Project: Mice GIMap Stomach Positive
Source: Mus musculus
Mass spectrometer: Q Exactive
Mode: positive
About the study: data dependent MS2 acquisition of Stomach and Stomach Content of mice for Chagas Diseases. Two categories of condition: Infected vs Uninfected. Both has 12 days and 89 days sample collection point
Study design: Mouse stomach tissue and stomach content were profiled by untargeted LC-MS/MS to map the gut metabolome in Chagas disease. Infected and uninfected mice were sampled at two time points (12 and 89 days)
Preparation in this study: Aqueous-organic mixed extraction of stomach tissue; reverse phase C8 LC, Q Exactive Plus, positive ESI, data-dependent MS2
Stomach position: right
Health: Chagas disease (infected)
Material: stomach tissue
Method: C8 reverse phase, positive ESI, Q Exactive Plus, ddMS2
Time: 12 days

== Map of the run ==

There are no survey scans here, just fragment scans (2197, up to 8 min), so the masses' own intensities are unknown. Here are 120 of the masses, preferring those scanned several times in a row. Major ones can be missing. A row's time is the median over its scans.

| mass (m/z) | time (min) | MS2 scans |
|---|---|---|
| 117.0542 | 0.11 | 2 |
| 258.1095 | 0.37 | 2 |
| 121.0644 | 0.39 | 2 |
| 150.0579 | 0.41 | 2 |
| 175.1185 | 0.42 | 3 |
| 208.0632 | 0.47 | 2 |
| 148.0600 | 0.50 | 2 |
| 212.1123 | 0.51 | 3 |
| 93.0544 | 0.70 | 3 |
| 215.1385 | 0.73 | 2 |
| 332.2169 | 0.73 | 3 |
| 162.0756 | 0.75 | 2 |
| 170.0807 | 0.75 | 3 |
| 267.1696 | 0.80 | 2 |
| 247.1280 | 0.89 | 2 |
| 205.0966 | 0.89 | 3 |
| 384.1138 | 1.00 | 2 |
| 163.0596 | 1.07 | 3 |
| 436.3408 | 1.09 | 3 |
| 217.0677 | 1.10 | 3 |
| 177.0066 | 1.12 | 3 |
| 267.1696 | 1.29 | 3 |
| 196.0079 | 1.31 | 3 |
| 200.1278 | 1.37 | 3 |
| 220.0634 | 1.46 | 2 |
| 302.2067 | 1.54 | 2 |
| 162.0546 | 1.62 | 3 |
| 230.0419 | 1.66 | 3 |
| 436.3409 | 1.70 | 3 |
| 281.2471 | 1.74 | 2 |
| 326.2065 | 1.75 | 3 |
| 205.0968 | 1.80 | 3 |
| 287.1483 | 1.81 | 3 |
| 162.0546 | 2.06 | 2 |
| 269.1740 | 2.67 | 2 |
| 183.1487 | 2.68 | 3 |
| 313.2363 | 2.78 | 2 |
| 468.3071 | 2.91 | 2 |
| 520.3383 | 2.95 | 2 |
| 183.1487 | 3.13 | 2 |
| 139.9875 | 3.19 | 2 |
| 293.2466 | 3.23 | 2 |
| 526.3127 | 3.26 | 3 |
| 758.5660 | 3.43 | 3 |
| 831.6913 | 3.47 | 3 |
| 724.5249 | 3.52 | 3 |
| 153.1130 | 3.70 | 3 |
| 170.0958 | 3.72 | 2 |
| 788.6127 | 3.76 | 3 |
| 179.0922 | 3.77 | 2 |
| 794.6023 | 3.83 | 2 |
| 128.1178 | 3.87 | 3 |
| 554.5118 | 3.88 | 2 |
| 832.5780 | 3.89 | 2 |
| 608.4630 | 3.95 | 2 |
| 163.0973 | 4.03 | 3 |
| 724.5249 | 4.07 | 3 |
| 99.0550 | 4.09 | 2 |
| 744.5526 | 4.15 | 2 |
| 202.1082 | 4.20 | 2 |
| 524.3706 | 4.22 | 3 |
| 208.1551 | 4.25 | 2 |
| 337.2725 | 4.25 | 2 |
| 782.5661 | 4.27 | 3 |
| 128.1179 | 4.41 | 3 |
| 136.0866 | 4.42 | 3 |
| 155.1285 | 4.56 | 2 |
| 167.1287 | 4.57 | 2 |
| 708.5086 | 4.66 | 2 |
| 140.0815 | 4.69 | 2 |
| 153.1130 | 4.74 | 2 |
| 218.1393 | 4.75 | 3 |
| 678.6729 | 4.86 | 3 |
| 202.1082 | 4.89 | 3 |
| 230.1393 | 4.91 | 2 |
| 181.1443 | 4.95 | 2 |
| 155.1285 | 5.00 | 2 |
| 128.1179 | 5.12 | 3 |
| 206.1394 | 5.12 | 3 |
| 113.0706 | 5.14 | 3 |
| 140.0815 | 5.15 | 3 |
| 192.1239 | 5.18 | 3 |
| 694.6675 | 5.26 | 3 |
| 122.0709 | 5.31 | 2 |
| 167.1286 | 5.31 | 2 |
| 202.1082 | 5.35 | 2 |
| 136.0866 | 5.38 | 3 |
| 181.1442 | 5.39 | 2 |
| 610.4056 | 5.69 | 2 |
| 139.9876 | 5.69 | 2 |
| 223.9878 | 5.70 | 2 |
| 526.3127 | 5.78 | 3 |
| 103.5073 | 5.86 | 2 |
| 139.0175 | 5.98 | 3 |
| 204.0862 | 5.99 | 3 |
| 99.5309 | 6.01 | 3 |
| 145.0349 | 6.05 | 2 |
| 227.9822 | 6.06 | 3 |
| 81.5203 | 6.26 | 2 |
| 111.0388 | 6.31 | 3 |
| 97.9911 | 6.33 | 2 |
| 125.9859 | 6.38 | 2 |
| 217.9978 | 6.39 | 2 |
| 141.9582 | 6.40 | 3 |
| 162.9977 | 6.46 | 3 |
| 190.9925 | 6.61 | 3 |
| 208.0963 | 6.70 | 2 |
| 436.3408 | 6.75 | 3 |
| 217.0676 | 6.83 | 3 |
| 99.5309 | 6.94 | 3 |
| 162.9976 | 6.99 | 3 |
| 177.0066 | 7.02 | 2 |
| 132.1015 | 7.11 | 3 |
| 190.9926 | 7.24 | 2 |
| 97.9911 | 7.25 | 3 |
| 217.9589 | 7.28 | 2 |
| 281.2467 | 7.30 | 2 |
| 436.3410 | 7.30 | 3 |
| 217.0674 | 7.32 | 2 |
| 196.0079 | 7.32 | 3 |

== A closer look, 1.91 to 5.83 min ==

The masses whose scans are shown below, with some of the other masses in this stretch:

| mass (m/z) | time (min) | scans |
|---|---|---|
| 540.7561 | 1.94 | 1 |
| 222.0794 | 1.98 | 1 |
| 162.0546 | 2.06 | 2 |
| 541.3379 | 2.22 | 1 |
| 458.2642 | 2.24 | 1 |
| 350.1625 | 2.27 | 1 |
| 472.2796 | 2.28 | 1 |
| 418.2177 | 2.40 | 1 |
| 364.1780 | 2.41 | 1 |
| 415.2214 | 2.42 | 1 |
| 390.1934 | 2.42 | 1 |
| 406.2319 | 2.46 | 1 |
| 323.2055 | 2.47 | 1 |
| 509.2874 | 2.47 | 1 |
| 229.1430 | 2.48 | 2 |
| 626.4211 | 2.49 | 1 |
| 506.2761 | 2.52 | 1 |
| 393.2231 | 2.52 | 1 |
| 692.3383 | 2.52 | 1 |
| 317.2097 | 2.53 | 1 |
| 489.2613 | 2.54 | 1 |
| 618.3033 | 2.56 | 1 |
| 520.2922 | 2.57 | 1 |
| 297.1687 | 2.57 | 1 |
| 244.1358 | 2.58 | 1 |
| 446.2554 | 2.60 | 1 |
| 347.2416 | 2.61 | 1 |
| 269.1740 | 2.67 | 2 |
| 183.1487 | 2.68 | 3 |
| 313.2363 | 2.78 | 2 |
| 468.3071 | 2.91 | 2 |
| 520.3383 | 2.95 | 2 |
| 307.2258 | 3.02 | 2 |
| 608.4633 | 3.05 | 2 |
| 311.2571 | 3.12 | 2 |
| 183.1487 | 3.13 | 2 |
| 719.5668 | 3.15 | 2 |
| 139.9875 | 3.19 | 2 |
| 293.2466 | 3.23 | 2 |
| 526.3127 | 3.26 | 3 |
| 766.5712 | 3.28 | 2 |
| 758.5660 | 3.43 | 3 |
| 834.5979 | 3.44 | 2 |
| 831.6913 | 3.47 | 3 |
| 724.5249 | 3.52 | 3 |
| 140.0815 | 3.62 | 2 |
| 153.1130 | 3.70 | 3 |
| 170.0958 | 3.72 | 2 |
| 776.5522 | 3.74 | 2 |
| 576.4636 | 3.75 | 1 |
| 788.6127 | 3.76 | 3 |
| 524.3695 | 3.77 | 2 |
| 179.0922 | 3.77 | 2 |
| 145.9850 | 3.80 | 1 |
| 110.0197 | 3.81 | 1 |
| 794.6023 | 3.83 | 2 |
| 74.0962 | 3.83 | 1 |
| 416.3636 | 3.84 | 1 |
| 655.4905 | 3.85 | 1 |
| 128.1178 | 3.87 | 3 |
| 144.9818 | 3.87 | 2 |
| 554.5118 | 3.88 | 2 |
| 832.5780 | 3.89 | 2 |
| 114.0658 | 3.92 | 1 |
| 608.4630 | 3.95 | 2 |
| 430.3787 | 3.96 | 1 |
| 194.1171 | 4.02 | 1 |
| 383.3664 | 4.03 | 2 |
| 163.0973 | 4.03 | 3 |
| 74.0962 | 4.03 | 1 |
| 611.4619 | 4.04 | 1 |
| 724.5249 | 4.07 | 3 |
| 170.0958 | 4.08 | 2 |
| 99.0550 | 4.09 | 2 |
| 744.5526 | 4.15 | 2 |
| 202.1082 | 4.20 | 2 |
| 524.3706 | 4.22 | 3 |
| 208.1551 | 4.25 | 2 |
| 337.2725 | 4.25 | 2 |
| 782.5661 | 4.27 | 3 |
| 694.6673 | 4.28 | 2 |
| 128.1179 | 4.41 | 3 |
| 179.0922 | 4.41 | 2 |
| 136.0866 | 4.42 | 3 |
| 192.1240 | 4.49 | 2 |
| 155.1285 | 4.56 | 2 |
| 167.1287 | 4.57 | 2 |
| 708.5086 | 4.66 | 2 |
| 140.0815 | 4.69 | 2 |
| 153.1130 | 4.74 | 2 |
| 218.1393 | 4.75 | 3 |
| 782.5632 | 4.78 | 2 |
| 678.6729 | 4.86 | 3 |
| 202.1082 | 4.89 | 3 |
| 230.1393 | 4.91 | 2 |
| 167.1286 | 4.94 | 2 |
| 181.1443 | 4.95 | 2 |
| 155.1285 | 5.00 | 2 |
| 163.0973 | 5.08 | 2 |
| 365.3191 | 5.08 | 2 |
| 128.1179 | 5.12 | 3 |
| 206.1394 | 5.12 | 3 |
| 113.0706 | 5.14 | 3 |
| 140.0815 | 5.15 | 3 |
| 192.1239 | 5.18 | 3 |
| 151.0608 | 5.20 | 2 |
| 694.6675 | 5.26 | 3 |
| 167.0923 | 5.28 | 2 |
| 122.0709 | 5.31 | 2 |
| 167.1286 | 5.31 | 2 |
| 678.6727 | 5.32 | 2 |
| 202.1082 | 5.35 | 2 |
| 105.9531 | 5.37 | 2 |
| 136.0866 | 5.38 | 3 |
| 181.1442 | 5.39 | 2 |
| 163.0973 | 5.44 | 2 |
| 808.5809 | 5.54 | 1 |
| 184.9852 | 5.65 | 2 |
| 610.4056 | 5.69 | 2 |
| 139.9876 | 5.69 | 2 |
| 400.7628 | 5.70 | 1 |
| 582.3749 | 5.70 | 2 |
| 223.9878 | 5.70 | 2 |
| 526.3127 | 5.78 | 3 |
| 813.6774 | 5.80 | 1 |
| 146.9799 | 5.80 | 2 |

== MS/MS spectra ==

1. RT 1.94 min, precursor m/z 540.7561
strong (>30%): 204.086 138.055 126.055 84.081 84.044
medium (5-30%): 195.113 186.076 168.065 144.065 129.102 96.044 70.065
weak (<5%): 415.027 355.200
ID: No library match. Formula: undetermined. By mass alone: 168.065 C8H10NO3+, 144.065 C6H10NO3+, 138.055 C7H8NO2+, 129.102 C6H13N2O+, 126.055 C6H8NO2+, 96.044 C5H6NO+, 84.081 C5H10N+, 84.044 C4H6NO+, 70.065 C4H8N+.

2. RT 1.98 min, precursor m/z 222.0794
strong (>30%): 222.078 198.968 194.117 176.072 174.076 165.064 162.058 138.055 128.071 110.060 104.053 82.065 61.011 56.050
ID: Ion C8H16NO4S+, likely [M+H]+ of C8H15NO4S; structure open. Likely class: Carboxylic acids and derivatives.
Annotated peaks:
  222.078: C8H16NO4S+ precursor
  174.076: C7H12NO4+ (CH4S lost)
  162.058: C6H12NO2S+ (C2H4O2 lost)
  138.055: C7H8NO2+
  128.071: C6H10NO2+ (C2H6O2S lost)
  110.060: C6H8NO+
  104.053: C4H10NS+
  82.065: C5H8N+
  61.011: C2H5S+
  56.050: C3H6N+

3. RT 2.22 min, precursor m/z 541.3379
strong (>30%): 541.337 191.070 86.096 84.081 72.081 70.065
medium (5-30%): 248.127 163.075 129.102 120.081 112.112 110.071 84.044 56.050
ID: Ion formula probably C30H45N4O5+.
Annotated peaks:
  541.337: C30H45N4O5+ precursor
  248.127: C14H18NO3+
  191.070: C11H11O3+
  163.075: C10H11O2+
  129.102: C6H13N2O+
  120.081: C8H10N+
  112.112: C7H14N+
  110.071: C5H8N3+
  86.096: C5H12N+
  84.081: C5H10N+
  84.044: C4H6NO+
  72.081: C4H10N+
  70.065: C4H8N+
  56.050: C3H6N+

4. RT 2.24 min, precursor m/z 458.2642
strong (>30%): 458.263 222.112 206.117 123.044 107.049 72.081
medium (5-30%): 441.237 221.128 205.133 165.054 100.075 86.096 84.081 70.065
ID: Ion C25H36N3O5+, likely [M+H]+ of C25H35N3O5; structure open. Likely class: Phenols.
Annotated peaks:
  458.263: C25H36N3O5+ precursor
  441.237: C25H33N2O5+ (NH3 lost)
  222.112: C12H16NO3+
  221.128: C12H17N2O2+
  206.117: C12H16NO2+
  205.133: C12H17N2O+
  165.054: C9H9O3+
  123.044: C7H7O2+
  107.049: C7H7O+
  100.075: C5H10NO+
  86.096: C5H12N+
  84.081: C5H10N+
  72.081: C4H10N+
  70.065: C4H8N+
Possible structures for C25H35N3O5 [M+H]+ (probability):
  NCCCCN(CCCNC(=O)CCc1ccc(O)cc1)C(=O)CCc1ccc(O)c(O)c1 (in silico) (10%)
  NCCCCN(CCCNC(=O)CCc1ccc(O)c(O)c1)C(=O)CCc1ccc(O)cc1 (in silico) (6%)
  something else (84%)

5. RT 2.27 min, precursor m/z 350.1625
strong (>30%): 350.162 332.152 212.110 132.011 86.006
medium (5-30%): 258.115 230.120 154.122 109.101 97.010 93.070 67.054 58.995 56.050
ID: Ion C15H28NO6S+, likely [M+H]+ of C15H27NO6S; structure open.
Annotated peaks:
  350.162: C15H28NO6S+ precursor
  332.152: C15H26NO5S+ (H2O lost)
  258.115: C12H20NO3S+ (C3H8O3 lost)
  230.120: C11H20NO2S+
  212.110: C11H18NOS+
  154.122: C9H16NO+
  132.011: C4H6NO2S+
  109.101: C8H13+
  97.010: C5H5S+
  93.070: C7H9+
  86.006: C3H4NS+
  67.054: C5H7+
  58.995: C2H3S+
  56.050: C3H6N+
Possible structures for C15H27NO6S [M+H]+ (probability):
  O=C(CCCCCCCC1NC(C(=O)O)CS1)OCC(O)CO (in silico) (21%)
  something else (79%)

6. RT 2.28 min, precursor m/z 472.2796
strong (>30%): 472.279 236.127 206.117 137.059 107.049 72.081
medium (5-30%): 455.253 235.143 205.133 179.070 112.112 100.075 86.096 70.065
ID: Ion C26H38N3O5+, likely [M+H]+ of C26H37N3O5; structure open. Likely class: Phenols.
Annotated peaks:
  472.279: C26H38N3O5+ precursor
  455.253: C26H35N2O5+ (NH3 lost)
  236.127: C13H18NO3+
  235.143: C13H19N2O2+
  206.117: C12H16NO2+
  205.133: C12H17N2O+
  179.070: C10H11O3+
  137.059: C8H9O2+
  112.112: C7H14N+
  107.049: C7H7O+
  100.075: C5H10NO+
  86.096: C5H12N+
  72.081: C4H10N+
  70.065: C4H8N+
Possible structures for C26H37N3O5 [M+H]+ (probability):
  COc1cc(CCC(=O)NCCCN(CCCCN)C(=O)CCc2ccc(O)cc2)ccc1O (in silico) (12%)
  COc1cc(CCC(=O)N(CCCCN)CCCNC(=O)CCc2ccc(O)cc2)ccc1O (in silico) (5%)
  something else (83%)

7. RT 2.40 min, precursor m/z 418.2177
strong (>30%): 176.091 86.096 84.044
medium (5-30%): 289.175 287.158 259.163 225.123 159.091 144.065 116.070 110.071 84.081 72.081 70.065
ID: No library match. Candidate ion formulas, none certain: C18H32N3O8+ 0.25. Mass differences fit C5H7NO3 to 289.175. By mass alone: 159.091 C10H11N2+, 144.065 C6H10NO3+, 116.070 C5H10NO2+, 110.071 C5H8N3+, 86.096 C5H12N+, 84.081 C5H10N+, 84.044 C4H6NO+, 72.081 C4H10N+, 70.065 C4H8N+.

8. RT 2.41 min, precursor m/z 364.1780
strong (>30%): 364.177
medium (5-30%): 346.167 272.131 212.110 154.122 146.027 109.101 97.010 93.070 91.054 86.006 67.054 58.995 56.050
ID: Ion C16H30NO6S+, likely [M+H]+ of C16H29NO6S; structure open. Likely class: Carboxylic acids and derivatives.
Annotated peaks:
  364.177: C16H30NO6S+ precursor
  346.167: C16H28NO5S+ (H2O lost)
  272.131: C13H22NO3S+ (C3H8O3 lost)
  212.110: C11H18NOS+
  154.122: C9H16NO+
  146.027: C5H8NO2S+
  109.101: C8H13+
  97.010: C5H5S+
  93.070: C7H9+
  91.054: C7H7+
  86.006: C3H4NS+
  67.054: C5H7+
  58.995: C2H3S+
  56.050: C3H6N+
Possible structures for C16H29NO6S [M+H]+ (probability):
  COC(=O)C1CSC(CCCCCCCC(=O)OCC(O)CO)N1 (in silico) (17%)
  something else (83%)

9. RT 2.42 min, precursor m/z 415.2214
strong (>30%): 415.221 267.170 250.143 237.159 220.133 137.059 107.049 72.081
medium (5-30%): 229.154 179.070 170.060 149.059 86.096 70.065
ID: Ion C23H31N2O5+, likely [M+H]+ of C23H30N2O5; structure open. Likely class: Phenols.
Annotated peaks:
  415.221: C23H31N2O5+ precursor
  267.170: C14H23N2O3+
  250.143: C14H20NO3+
  237.159: C13H21N2O2+
  229.154: C11H21N2O3+
  220.133: C13H18NO2+
  179.070: C10H11O3+
  170.060: C11H8NO+
  149.059: C9H9O2+
  137.059: C8H9O2+
  107.049: C7H7O+
  86.096: C5H12N+
  72.081: C4H10N+
  70.065: C4H8N+
Possible structures for C23H30N2O5 [M+H]+ (probability):
  COc1cc(CCC(=O)NCCCCNC(=O)CCc2ccc(O)cc2)ccc1O (in silico) (21%)
  something else (79%)

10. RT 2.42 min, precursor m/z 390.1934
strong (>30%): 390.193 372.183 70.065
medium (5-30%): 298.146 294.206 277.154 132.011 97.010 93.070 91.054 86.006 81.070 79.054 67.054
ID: Ion formula probably C18H32NO6S+.
Annotated peaks:
  390.193: C18H32NO6S+ precursor
  372.183: C18H30NO5S+ (H2O lost)
  298.146: C15H24NO3S+ (C3H8O3 lost)
  294.206: C17H28NO3+ (CH4O3S lost)
  132.011: C4H6NO2S+
  97.010: C5H5S+
  93.070: C7H9+
  91.054: C7H7+
  86.006: C3H4NS+
  81.070: C6H9+
  79.054: C6H7+
  70.065: C4H8N+
  67.054: C5H7+

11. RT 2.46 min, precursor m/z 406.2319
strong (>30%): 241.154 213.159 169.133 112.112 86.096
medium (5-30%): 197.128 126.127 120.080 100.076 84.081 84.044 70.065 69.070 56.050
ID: Ion C21H32N3O5+, likely [M+H]+ of C21H31N3O5; structure open.
Annotated peaks:
  241.154: C12H21N2O3+
  213.159: C11H21N2O2+
  197.128: C10H17N2O2+
  169.133: C9H17N2O+
  126.127: C8H16N+
  120.080: C8H10N+
  112.112: C7H14N+
  100.076: C5H10NO+
  86.096: C5H12N+
  84.081: C5H10N+
  84.044: C4H6NO+
  70.065: C4H8N+
  69.070: C5H9+
  56.050: C3H6N+

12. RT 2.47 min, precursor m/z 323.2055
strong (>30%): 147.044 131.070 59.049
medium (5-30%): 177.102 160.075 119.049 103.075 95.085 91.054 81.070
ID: Ion C15H31O7+, likely [M+H]+ of C15H30O7; structure open.
Annotated peaks:
  147.044: C9H7O2+
  131.070: C6H11O3+
  119.049: C8H7O+
  103.075: C5H11O2+
  95.085: C7H11+
  91.054: C7H7+
  81.070: C6H9+
  59.049: C3H7O+

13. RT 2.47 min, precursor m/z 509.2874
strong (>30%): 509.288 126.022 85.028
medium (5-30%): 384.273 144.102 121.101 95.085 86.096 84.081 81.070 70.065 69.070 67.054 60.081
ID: Ion C23H45N2O8S+, likely [M+H]+ of C23H44N2O8S; structure open. Likely class: Fatty Acyls.
Annotated peaks:
  509.288: C23H45N2O8S+ precursor
  384.273: C21H38NO5+
  144.102: C7H14NO2+
  126.022: C2H8NO3S+
  121.101: C9H13+
  95.085: C7H11+
  86.096: C5H12N+
  85.028: C4H5O2+
  84.081: C5H10N+
  81.070: C6H9+
  70.065: C4H8N+
  69.070: C5H9+
  67.054: C5H7+
  60.081: C3H10N+
Possible structures for C23H44N2O8S [M+H]+ (probability):
  C[N+](C)(C)CC(CC(=O)[O-])OC(=O)CCCCCCCCCCCCC(=O)NCCS(=O)(=O)O (in silico) (22%)
  something else (78%)

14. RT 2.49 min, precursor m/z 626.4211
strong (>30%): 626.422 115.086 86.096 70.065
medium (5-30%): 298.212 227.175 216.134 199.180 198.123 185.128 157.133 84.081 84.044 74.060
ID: Ion C30H56N7O7+, likely [M+H]+ of C30H55N7O7; structure open. Likely class: Carboxylic acids and derivatives.
Annotated peaks:
  626.422: C30H56N7O7+ precursor
  298.212: C15H28N3O3+
  227.175: C12H23N2O2+
  216.134: C9H18N3O3+
  199.180: C11H23N2O+
  198.123: C9H16N3O2+
  185.128: C9H17N2O2+
  157.133: C8H17N2O+
  115.086: C5H11N2O+
  86.096: C5H12N+
  84.081: C5H10N+
  84.044: C4H6NO+
  74.060: C3H8NO+
  70.065: C4H8N+

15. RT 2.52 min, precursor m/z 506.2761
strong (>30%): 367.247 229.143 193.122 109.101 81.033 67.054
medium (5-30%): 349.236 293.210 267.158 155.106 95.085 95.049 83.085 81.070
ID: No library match. Candidate ion formulas, none certain: C24H44NO8S+ 0.70. Under C24H44NO8S+: peaks explained: 367.247 C21H35O5+, 349.236 C21H33O4+, 293.210 C18H29O3+, 267.158 C15H23O4+, 229.143 C12H21O4+, 193.122 C12H17O2+, 155.106 C9H15O2+, 109.101 C8H13+, 95.085 C7H11+, 95.049 C6H7O+, 83.085 C6H11+, 81.070 C6H9+, 81.033 C5H5O+, 67.054 C5H7+.

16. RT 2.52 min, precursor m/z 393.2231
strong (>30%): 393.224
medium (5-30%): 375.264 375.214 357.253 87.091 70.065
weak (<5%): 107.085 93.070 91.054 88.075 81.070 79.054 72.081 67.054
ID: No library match. Formula: undetermined. Mass differences fit H2O to 375.214. By mass alone: 107.085 C8H11+, 93.070 C7H9+, 91.054 C7H7+, 88.075 C4H10NO+, 87.091 C4H11N2+, 81.070 C6H9+, 79.054 C6H7+, 72.081 C4H10N+, 70.065 C4H8N+, 67.054 C5H7+.

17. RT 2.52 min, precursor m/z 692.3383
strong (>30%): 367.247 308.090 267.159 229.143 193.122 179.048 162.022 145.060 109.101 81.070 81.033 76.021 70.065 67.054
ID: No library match. Formula: undetermined. By mass alone: 145.060 C5H9N2O3+, 109.101 C8H13+, 81.070 C6H9+, 81.033 C5H5O+, 70.065 C4H8N+, 67.054 C5H7+.

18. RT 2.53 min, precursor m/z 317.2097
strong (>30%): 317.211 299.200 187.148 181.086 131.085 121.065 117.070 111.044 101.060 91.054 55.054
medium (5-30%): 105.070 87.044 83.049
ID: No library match. Formula: undetermined. Mass differences fit H2O to 299.200. By mass alone: 131.085 C10H11+, 121.065 C8H9O+, 117.070 C9H9+, 111.044 C6H7O2+, 105.070 C8H9+, 101.060 C5H9O2+, 91.054 C7H7+, 87.044 C4H7O2+, 83.049 C5H7O+, 55.054 C4H7+.

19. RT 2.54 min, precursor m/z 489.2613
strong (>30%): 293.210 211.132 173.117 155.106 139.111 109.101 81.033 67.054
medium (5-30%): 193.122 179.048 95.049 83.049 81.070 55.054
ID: Ion formula probably C23H41N2O7S+. Another ion of the same compound would help confirm this.
Annotated peaks:
  293.210: C18H29O3+
  211.132: C12H19O3+
  193.122: C12H17O2+
  173.117: C9H17O3+
  155.106: C9H15O2+
  139.111: C9H15O+
  109.101: C8H13+
  95.049: C6H7O+
  83.049: C5H7O+
  81.070: C6H9+
  81.033: C5H5O+
  67.054: C5H7+
  55.054: C4H7+

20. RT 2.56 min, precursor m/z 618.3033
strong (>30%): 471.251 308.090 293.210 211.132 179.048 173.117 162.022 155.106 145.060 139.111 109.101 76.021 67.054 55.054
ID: Ion formula probably C28H48N3O10S+. Another ion of the same compound would help confirm this.
Annotated peaks:
  471.251: C23H39N2O6S+
  293.210: C18H29O3+
  211.132: C12H19O3+
  173.117: C9H17O3+
  162.022: C5H8NO3S+
  155.106: C9H15O2+
  145.060: C5H9N2O3+
  139.111: C9H15O+
  109.101: C8H13+
  76.021: C2H6NS+
  67.054: C5H7+
  55.054: C4H7+

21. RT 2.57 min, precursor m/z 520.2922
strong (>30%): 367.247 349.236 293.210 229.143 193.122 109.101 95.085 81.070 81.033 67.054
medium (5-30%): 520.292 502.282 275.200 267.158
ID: Ion formula probably C25H46NO8S+.
Annotated peaks:
  520.292: C25H46NO8S+ precursor
  502.282: C25H44NO7S+ (H2O lost)
  367.247: C21H35O5+
  349.236: C21H33O4+
  293.210: C18H29O3+
  275.200: C18H27O2+
  267.158: C15H23O4+
  229.143: C12H21O4+
  193.122: C12H17O2+
  109.101: C8H13+
  95.085: C7H11+
  81.070: C6H9+
  81.033: C5H5O+
  67.054: C5H7+

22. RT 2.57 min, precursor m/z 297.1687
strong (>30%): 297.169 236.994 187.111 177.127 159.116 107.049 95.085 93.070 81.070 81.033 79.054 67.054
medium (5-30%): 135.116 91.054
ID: Composition C16H25O5+; not identified further.
Annotated peaks:
  297.169: C16H25O5+ precursor
  187.111: C13H15O+
  177.127: C12H17O+
  159.116: C12H15+
  135.116: C10H15+
  107.049: C7H7O+
  95.085: C7H11+
  93.070: C7H9+
  91.054: C7H7+
  81.070: C6H9+
  81.033: C5H5O+
  79.054: C6H7+
  67.054: C5H7+

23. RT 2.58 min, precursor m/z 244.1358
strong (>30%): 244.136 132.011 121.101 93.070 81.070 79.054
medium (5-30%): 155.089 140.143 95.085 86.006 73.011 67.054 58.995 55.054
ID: Composition C12H22NO2S+; not identified further. Likely class: Carboxylic acids and derivatives.
Annotated peaks:
  244.136: C12H22NO2S+ precursor
  155.089: C9H15S+ (C3H7NO2 lost)
  140.143: C9H18N+
  132.011: C4H6NO2S+
  121.101: C9H13+
  95.085: C7H11+
  93.070: C7H9+
  86.006: C3H4NS+
  81.070: C6H9+
  79.054: C6H7+
  73.011: C3H5S+
  67.054: C5H7+
  58.995: C2H3S+
  55.054: C4H7+

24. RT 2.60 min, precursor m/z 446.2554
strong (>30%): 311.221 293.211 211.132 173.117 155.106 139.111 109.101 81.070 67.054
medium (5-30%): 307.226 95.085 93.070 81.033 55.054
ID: Ion formula probably C22H40NO6S+.
Annotated peaks:
  311.221: C18H31O4+
  307.226: C19H31O3+
  293.211: C18H29O3+
  211.132: C12H19O3+
  173.117: C9H17O3+
  155.106: C9H15O2+
  139.111: C9H15O+
  109.101: C8H13+
  95.085: C7H11+
  93.070: C7H9+
  81.070: C6H9+
  81.033: C5H5O+
  67.054: C5H7+
  55.054: C4H7+

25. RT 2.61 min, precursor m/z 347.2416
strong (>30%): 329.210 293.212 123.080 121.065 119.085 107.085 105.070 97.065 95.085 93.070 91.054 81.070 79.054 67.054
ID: Ion C18H35O6+, likely [M+H]+ of C18H34O6; structure open.
Annotated peaks:
  123.080: C8H11O+
  121.065: C8H9O+
  119.085: C9H11+
  107.085: C8H11+
  105.070: C8H9+
  97.065: C6H9O+
  95.085: C7H11+
  93.070: C7H9+
  91.054: C7H7+
  81.070: C6H9+
  79.054: C6H7+
  67.054: C5H7+

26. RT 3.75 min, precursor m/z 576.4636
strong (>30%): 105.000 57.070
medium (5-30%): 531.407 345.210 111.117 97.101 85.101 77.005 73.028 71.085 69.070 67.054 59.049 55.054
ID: Ion C32H66NO5S+, likely [M+NH4]+ of C32H62O5S; structure open. Likely class: Carboxylic acids and derivatives.
Annotated peaks:
  531.407: C30H59O5S+ (C2H7N lost)
  111.117: C8H15+
  105.000: C3H5O2S+
  97.101: C7H13+
  85.101: C6H13+
  77.005: C2H5OS+
  73.028: C3H5O2+
  71.085: C5H11+
  69.070: C5H9+
  67.054: C5H7+
  59.049: C3H7O+
  57.070: C4H9+
  55.054: C4H7+
Possible structures for C32H62O5S [M+NH4]+ (probability):
  CCCCCCCCCCCCCCOC(=O)CCS(=O)CCC(=O)OCCCCCCCCCCCC (in silico) (20%)
  something else (80%)

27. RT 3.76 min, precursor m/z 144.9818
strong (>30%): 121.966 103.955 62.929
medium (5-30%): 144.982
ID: Likely inorganic or metal-containing ion.

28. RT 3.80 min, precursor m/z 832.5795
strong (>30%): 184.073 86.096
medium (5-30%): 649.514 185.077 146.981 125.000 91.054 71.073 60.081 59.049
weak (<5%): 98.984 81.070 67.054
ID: Ion formula probably C46H84NNaO8P+. Likely class: Glycerophospholipids.
Annotated peaks:
  146.981: C2H5NaO4P+
  91.054: C7H7+
  86.096: C5H12N+
  81.070: C6H9+
  67.054: C5H7+
  60.081: C3H10N+
  59.049: C3H7O+

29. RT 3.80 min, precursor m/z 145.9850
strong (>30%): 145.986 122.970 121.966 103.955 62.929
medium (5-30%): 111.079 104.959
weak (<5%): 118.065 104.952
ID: Likely inorganic or metal-containing ion.

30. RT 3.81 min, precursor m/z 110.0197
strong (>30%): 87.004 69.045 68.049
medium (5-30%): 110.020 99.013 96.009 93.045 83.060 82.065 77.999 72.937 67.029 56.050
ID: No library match. Formula: undetermined.

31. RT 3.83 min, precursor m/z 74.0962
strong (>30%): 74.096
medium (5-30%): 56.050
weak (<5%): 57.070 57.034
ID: Ion formula probably C4H12N+.

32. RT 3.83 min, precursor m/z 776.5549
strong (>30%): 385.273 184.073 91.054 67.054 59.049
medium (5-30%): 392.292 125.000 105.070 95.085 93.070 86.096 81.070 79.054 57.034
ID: Ion formula probably C45H79NO7P+. Likely class: Glycerophospholipids.
Annotated peaks:
  392.292: C20H43NO4P+
  385.273: C25H37O3+
  184.073: C5H15NO4P+
  125.000: C2H6O4P+
  105.070: C8H9+
  95.085: C7H11+
  93.070: C7H9+
  91.054: C7H7+
  86.096: C5H12N+
  81.070: C6H9+
  79.054: C6H7+
  67.054: C5H7+
  59.049: C3H7O+
  57.034: C3H5O+

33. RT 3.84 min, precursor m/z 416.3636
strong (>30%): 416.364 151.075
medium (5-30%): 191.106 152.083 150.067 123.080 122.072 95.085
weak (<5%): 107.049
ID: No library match. Candidate ion formulas, none certain: C24H51NO2P+ 0.11. By mass alone: 151.075 C9H11O2+, 123.080 C8H11O+, 95.085 C7H11+.

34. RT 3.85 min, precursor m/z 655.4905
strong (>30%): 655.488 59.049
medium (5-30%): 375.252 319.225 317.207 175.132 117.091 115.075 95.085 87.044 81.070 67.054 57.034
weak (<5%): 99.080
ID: Ion formula probably C39H68NaO6+.
Annotated peaks:
  655.488: C39H68NaO6+ precursor
  375.252: C23H35O4+
  319.225: C18H32NaO3+
  317.207: C18H30NaO3+
  175.132: C9H19O3+
  117.091: C6H13O2+
  115.075: C6H11O2+
  99.080: C6H11O+
  95.085: C7H11+
  87.044: C4H7O2+
  81.070: C6H9+
  67.054: C5H7+
  59.049: C3H7O+
  57.034: C3H5O+

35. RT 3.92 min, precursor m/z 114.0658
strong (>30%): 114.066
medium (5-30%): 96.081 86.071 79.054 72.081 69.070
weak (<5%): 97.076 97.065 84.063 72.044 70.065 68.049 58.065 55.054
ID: Composition C4H8N3O+; not identified further.

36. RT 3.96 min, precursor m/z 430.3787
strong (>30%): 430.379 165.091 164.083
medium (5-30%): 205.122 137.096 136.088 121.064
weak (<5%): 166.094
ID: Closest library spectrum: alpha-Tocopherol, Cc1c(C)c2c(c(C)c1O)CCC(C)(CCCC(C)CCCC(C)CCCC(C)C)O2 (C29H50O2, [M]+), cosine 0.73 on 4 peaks; too weak to name it. Formula: undetermined. By mass alone: 137.096 C9H13O+, 121.064 C8H9O+.

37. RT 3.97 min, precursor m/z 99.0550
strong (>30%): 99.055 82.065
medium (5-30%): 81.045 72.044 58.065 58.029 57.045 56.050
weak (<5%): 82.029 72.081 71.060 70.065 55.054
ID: Composition C4H7N2O+; not identified further.
Annotated peaks:
  99.055: C4H7N2O+ precursor
  82.029: C4H4NO+ (NH3 lost)
  81.045: C4H5N2+ (H2O lost)
  72.044: C3H6NO+ (HCN lost)
  71.060: C3H7N2+ (CO lost)
  58.029: C2H4NO+ (C2H3N lost)
  57.045: C2H5N2+ (C2H2O lost)
  56.050: C3H6N+ (HNCO lost)

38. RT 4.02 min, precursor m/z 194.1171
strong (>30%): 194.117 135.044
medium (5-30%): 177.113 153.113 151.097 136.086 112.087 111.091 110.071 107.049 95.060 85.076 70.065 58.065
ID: Ion C11H16NO2+, likely [M+H]+ of C11H15NO2; structure open.
Annotated peaks:
  194.117: C11H16NO2+ precursor
  135.044: C8H7O2+ (C3H9N lost)
  107.049: C7H7O+ (C4H9NO lost)
  70.065: C4H8N+
  58.065: C3H8N+
Possible structures for C11H15NO2 [M+H]+ (probability):
  Butyl 4-aminobenzoate, CCCCOC(=O)c1ccc(N)cc1 (8%)
  CNC(C)Cc1cccc(C(=O)O)c1 (in silico) (3%)
  something else (89%)

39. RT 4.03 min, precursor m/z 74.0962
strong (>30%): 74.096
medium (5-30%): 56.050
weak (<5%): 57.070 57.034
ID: Ion formula probably C4H12N+. Possibly formed in the source.

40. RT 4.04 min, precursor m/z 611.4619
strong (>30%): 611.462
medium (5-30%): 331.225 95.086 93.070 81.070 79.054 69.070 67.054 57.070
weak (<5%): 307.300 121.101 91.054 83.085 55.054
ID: Ion formula probably C37H64NaO5+. Another ion of the same compound would help confirm this.
Annotated peaks:
  611.462: C37H64NaO5+ precursor
  331.225: C19H32NaO3+
  121.101: C9H13+
  95.086: C7H11+
  93.070: C7H9+
  91.054: C7H7+
  83.085: C6H11+
  81.070: C6H9+
  79.054: C6H7+
  69.070: C5H9+
  67.054: C5H7+
  57.070: C4H9+
  55.054: C4H7+

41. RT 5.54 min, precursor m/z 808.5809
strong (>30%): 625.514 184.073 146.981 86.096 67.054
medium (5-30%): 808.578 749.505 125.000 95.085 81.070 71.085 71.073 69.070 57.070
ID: Ion C44H84NNaO8P+, likely [M+Na]+ of C44H84NO8P; structure open. Likely class: Glycerophospholipids.
Annotated peaks:
  808.578: C44H84NNaO8P+ precursor
  749.505: C41H75NaO8P+ (C3H9N lost)
  146.981: C2H5NaO4P+
  95.085: C7H11+
  86.096: C5H12N+
  81.070: C6H9+
  71.085: C5H11+
  69.070: C5H9+
  67.054: C5H7+
  57.070: C4H9+

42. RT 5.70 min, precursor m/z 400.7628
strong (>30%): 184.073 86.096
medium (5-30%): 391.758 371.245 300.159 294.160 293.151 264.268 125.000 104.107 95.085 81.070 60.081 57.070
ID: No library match. Formula: undetermined. By mass alone: 104.107 C5H14NO+, 95.085 C7H11+, 86.096 C5H12N+, 81.070 C6H9+, 60.081 C3H10N+, 57.070 C4H9+.

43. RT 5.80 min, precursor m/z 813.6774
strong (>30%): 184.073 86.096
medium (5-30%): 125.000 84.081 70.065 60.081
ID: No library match. Formula: undetermined. By mass alone: 86.096 C5H12N+, 84.081 C5H10N+, 70.065 C4H8N+, 60.081 C3H10N+.

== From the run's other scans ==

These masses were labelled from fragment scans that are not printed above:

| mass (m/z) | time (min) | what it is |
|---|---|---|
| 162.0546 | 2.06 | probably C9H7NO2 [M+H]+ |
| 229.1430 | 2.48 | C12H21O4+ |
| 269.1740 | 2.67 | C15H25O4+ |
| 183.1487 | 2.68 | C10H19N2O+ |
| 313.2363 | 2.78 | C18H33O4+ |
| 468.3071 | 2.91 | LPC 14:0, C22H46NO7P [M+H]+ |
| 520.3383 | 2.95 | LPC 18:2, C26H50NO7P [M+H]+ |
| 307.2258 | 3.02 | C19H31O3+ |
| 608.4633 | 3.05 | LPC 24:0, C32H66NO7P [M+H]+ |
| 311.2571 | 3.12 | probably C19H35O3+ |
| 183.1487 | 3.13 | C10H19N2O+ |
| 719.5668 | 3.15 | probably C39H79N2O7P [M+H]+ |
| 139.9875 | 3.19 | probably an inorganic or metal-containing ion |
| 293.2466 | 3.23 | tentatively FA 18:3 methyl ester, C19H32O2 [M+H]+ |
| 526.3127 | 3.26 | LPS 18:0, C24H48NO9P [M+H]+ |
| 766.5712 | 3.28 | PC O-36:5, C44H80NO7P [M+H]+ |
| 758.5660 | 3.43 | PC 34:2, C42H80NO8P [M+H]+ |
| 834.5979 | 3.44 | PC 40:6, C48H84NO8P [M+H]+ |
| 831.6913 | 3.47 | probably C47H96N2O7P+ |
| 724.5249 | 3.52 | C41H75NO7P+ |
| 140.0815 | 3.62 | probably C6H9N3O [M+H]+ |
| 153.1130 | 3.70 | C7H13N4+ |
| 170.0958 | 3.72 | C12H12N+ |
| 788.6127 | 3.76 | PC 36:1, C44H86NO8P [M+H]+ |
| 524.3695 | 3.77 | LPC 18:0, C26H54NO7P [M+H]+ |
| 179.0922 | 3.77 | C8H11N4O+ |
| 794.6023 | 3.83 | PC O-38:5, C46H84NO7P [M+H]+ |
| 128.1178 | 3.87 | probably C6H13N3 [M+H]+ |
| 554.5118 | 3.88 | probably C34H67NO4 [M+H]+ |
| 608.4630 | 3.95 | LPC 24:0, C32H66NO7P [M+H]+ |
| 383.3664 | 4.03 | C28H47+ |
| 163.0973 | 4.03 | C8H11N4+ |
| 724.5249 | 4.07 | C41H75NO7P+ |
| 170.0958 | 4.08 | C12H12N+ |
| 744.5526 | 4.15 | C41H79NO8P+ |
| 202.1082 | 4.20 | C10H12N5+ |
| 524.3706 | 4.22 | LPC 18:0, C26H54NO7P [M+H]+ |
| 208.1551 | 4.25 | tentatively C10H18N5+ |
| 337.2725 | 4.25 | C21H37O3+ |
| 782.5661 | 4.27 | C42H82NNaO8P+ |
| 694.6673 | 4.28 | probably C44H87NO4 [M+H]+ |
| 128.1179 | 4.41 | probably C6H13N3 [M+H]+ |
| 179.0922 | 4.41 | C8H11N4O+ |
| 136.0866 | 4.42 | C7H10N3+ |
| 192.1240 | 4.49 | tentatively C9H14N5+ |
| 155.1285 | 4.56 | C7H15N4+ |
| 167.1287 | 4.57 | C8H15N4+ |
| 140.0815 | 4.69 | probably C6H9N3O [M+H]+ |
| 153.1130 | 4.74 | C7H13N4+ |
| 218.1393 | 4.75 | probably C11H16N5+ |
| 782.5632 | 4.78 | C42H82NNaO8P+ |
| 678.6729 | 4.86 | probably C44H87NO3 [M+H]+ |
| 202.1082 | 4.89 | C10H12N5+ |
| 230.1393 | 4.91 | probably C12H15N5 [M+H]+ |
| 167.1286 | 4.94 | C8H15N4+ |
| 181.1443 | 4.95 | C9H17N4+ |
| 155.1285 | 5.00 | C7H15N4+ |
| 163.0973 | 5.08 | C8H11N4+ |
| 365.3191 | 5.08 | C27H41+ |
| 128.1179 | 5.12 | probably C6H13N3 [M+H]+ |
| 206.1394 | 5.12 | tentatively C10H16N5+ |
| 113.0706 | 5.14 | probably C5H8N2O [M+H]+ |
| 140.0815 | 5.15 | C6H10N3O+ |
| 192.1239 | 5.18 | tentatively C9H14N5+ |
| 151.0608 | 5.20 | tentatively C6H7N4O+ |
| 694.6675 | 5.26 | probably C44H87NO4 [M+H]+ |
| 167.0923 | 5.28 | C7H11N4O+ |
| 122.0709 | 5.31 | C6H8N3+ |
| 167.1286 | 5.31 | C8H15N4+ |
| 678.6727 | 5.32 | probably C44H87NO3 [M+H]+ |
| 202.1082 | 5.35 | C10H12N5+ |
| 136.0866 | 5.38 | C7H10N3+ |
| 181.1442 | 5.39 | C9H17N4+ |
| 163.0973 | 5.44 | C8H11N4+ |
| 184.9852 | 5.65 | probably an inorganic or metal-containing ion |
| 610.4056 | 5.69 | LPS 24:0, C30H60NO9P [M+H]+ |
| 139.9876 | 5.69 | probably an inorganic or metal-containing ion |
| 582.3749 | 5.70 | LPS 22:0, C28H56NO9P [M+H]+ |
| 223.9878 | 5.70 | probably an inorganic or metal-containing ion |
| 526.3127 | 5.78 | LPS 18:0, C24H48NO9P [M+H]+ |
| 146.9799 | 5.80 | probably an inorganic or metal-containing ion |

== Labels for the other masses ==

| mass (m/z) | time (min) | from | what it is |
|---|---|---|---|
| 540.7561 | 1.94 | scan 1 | unknown |
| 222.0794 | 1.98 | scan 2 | probably C8H15NO4S [M+H]+ |
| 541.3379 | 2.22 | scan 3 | tentatively C30H45N4O5+ |
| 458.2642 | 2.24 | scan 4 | probably C25H35N3O5 [M+H]+ |
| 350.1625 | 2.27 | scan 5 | probably C15H27NO6S [M+H]+ |
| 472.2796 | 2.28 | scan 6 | probably C26H37N3O5 [M+H]+ |
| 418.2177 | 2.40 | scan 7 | unknown |
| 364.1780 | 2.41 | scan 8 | probably C16H29NO6S [M+H]+ |
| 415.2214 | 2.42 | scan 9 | probably C23H30N2O5 [M+H]+ |
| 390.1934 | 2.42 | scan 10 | tentatively C18H32NO6S+ |
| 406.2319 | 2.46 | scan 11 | probably C21H31N3O5 [M+H]+ |
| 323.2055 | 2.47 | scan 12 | probably C15H30O7 [M+H]+ |
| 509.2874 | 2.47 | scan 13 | probably C23H44N2O8S [M+H]+ |
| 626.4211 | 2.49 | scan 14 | probably C30H55N7O7 [M+H]+ |
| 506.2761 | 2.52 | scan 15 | unknown |
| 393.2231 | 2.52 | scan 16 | unknown |
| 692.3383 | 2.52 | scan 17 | unknown |
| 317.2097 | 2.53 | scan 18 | unknown |
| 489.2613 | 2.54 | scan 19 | tentatively C23H41N2O7S+ |
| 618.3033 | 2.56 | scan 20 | tentatively C28H48N3O10S+ |
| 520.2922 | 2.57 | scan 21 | tentatively C25H46NO8S+ |
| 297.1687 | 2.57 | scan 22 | C16H25O5+ |
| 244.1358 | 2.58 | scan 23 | C12H22NO2S+ |
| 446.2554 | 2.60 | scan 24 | tentatively C22H40NO6S+ |
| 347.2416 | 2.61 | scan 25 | probably C18H34O6 [M+H]+ |
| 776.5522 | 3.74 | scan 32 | tentatively C45H79NO7P+ |
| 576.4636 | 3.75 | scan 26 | probably C32H62O5S [M+NH4]+ |
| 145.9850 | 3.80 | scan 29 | probably an inorganic or metal-containing ion |
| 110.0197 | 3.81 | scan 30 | unknown |
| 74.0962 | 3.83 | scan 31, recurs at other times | tentatively C4H12N+ (perhaps background, or a peak's tail) |
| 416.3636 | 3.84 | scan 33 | unknown |
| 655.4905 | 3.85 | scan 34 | tentatively C39H68NaO6+ |
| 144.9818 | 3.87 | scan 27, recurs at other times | probably an inorganic or metal-containing ion (perhaps background, or a peak's tail) |
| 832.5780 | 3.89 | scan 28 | tentatively C46H84NNaO8P+ |
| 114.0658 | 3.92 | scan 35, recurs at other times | probably C4H8N3O+ (perhaps background, or a peak's tail) |
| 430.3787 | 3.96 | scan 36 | unknown |
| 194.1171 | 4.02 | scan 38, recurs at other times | probably C11H15NO2 [M+H]+ (perhaps background, or a peak's tail) |
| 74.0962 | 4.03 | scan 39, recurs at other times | tentatively C4H12N+ (perhaps background, or a peak's tail) |
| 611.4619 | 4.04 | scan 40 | tentatively C37H64NaO5+ |
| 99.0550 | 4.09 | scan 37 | C4H7N2O+ |
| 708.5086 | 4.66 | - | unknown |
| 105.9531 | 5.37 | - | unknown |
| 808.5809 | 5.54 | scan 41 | probably C44H84NO8P [M+Na]+ |
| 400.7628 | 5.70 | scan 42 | unknown |
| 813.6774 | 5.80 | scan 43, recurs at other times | unknown (perhaps background, or a peak's tail) |